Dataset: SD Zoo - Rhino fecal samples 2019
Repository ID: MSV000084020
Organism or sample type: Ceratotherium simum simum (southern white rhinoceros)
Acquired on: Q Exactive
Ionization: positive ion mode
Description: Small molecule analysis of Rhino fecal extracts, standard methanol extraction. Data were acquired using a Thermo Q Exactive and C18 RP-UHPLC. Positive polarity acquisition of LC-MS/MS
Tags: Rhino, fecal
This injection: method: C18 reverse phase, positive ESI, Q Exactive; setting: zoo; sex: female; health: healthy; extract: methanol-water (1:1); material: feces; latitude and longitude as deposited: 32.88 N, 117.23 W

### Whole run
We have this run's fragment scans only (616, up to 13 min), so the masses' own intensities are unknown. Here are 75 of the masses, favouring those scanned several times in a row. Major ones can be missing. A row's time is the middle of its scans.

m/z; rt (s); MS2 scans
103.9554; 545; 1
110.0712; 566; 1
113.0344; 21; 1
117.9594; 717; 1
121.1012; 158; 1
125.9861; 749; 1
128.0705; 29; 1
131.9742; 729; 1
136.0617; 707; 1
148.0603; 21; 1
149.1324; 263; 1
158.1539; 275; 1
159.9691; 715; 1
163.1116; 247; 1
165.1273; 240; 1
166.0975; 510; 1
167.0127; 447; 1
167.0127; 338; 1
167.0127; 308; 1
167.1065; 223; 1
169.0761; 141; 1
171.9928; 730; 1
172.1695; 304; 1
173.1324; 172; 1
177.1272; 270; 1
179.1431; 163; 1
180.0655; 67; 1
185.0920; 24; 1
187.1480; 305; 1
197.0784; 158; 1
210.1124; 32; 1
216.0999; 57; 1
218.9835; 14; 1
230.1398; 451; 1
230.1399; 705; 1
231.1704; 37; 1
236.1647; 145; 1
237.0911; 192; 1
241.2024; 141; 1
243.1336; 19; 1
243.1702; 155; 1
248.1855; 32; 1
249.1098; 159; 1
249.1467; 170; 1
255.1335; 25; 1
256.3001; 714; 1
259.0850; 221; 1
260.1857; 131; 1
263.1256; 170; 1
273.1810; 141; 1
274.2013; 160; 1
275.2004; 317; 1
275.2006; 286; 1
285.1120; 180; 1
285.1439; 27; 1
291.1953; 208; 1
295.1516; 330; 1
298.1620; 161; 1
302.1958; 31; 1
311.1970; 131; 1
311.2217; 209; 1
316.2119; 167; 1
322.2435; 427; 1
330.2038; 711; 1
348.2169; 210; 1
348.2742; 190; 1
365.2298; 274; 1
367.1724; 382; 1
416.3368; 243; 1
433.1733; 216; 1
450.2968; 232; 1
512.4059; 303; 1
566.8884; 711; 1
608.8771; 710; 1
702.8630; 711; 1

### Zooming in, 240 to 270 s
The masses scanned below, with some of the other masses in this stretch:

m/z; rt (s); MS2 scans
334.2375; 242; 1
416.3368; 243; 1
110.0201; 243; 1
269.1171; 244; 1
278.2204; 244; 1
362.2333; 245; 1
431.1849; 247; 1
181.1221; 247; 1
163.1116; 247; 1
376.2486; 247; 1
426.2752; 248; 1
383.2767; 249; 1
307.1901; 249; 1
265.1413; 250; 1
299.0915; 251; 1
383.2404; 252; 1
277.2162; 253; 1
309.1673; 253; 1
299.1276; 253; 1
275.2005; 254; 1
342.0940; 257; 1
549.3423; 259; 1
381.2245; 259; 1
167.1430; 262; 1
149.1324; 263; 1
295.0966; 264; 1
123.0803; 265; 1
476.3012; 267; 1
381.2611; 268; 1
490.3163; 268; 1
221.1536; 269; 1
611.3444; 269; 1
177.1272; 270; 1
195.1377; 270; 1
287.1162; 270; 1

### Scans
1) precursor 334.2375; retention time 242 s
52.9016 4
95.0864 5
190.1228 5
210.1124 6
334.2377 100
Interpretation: Fragment formulas: 210.1124 C11H16NO3+, 190.1228 C12H16NO+, 95.0864 C7H11+. The ion is C20H32NO3+.

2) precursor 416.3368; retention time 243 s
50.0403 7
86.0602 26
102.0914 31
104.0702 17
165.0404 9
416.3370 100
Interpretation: Assigned ions: 104.0702 C4H10NO2+, 102.0914 C5H12NO+, 86.0602 C4H8NO+. Ion formula probably C23H46NO5+.
Chance of each structure for C23H45NO5 [M+H]+:
- CC(C)CCCOC(=O)CCN(CCCCO)CCC(=O)OCCCC(C)(C)C 12%
- something else 88%

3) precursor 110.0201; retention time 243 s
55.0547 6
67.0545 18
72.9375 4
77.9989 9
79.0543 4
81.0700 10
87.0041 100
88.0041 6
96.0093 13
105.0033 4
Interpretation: No confident formula. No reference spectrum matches.

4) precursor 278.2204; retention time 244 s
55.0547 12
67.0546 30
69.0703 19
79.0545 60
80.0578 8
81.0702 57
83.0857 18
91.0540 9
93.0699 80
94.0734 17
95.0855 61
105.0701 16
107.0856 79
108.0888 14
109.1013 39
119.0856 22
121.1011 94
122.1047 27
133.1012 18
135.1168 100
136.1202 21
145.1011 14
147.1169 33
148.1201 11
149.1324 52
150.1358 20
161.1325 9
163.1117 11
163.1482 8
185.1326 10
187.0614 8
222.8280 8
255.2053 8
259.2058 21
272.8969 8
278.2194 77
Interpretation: Ion formula probably C18H29O2+. The selected precursor is its M+1 isotope peak.

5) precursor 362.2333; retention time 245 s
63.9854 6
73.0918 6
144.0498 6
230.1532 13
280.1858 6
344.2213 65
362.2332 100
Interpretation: The ion is C21H32NO4+. This scan alone may not settle the call.

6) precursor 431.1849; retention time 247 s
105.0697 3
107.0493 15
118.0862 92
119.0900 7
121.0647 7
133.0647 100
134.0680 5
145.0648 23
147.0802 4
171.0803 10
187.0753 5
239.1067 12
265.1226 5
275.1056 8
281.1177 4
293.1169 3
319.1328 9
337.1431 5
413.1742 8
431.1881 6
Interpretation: The ion is C27H27O5+. This scan alone may not settle the call.

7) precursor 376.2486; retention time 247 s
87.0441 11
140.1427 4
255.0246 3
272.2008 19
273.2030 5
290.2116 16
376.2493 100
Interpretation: Assigned ions: 290.2116 C18H28NO2+, 272.2008 C18H26NO+, 87.0441 C4H7O2+. Ion formula probably C22H34NO4+.

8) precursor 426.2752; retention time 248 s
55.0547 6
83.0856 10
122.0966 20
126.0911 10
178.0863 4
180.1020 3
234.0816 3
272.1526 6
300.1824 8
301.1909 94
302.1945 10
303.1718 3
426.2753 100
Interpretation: Peaks explained: 301.1909 C18H25N2O2+, 178.0863 C10H12NO2+, 126.0911 C7H12NO+, 122.0966 C8H12N+, 83.0856 C6H11+, 55.0547 C4H7+. Ion formula probably C25H36N3O3+.

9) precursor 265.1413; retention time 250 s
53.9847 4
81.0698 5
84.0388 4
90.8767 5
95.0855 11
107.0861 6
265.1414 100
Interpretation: Ion formula probably C13H22NaO4+. This scan alone may not settle the call.
Chance of each structure for C13H22O4 [M+Na]+:
- methyl 2-acetyloxy-1-butylcyclopentane-1-carboxylate, CCCCC1(C(=O)OC)CCCC1OC(C)=O 9%
- COC(=O)C1(CC(C)C)CCCC1OC(C)=O 3%
- something else 88%

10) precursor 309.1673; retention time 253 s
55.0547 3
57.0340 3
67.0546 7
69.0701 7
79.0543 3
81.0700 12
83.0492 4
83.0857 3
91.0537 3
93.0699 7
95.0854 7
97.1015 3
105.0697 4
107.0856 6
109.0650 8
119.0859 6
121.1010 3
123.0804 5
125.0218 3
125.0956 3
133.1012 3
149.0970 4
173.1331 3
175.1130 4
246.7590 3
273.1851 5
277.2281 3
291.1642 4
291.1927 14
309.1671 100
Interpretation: Peaks explained: 109.0650 C7H9O+, 81.0700 C6H9+. C15H26NaO5+; most likely C15H26O5 as [M+Na]+. No structure assigned.

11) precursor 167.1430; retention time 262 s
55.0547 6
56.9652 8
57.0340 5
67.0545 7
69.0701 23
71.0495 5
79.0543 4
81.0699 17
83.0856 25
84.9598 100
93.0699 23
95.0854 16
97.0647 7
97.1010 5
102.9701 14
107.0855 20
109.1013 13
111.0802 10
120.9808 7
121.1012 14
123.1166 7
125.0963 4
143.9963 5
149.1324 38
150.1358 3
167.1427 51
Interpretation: Neutral losses: H2O to 149.1324, C2H6O to 121.1012, C4H8 to 111.0802. Assigned ions: 149.1324 C11H17+, 83.0856 C6H11+. The ion is C11H19O+.

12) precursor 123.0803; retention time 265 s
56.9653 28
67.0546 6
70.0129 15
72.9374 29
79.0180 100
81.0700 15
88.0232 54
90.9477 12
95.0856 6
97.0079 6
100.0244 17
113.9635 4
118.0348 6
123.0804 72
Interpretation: Neutral losses: C2H2O to 81.0700. Assigned product ions: 81.0700 C6H9+, 79.0180 C5H3O+. C8H11O+; most likely C8H10O as [M+H]+. No structure assigned.

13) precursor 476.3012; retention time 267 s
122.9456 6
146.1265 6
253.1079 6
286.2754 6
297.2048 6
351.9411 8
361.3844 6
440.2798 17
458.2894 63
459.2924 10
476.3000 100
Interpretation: Neutral losses: 2 H2O to 440.2798. Assigned ions: 458.2894 C27H40NO5+, 440.2798 C27H38NO4+, 253.1079 C13H17O5+. C27H42NO6+; most likely C27H41NO6 as [M+H]+. No structure assigned.

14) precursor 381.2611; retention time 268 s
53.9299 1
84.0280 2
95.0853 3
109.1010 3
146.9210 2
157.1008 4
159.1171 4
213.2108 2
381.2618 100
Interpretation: Ion formula probably C20H38NaO5+. This scan alone may not settle the call.

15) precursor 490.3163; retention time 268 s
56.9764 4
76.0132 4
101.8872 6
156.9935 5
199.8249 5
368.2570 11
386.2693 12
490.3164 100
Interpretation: Ion formula probably C28H44NO6+.

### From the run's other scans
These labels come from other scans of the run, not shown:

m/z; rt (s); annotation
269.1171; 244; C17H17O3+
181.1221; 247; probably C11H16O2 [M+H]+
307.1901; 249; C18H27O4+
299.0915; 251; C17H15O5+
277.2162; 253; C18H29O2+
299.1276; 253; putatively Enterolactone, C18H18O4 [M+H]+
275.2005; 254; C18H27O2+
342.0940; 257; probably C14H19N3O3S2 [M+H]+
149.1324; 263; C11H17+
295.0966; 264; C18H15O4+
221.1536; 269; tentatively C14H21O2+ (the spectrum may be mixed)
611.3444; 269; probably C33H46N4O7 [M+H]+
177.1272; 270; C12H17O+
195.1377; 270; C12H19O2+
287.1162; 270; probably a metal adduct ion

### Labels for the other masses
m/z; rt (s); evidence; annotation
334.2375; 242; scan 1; C20H32NO3+
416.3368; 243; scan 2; tentatively C23H46NO5+
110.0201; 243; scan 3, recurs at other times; unknown (perhaps background, or a peak's tail)
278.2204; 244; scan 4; perhaps an isotope peak of C18H29O2+
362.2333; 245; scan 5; probably C21H32NO4+
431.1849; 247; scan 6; probably C27H27O5+
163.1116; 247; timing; probably [M+H-H2O]+ of the molecule that gives 181.1221 (C11H16O2)
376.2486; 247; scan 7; tentatively C22H34NO4+
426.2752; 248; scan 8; tentatively C25H36N3O3+
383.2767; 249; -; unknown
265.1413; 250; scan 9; tentatively C13H22NaO4+
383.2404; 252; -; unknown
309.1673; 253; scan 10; probably C15H26O5 [M+Na]+
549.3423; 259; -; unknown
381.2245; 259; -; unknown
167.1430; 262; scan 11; C11H19O+
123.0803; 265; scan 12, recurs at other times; probably C8H10O [M+H]+ (perhaps background, or a peak's tail)
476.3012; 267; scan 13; probably C27H41NO6 [M+H]+
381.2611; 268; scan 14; tentatively C20H38NaO5+
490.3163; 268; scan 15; tentatively C28H44NO6+

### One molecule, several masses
- At 247 s, 2 masses probably come from one molecule, C11H16O2: 181.1221 [M+H]+ and 163.1116 [M+H-H2O]+.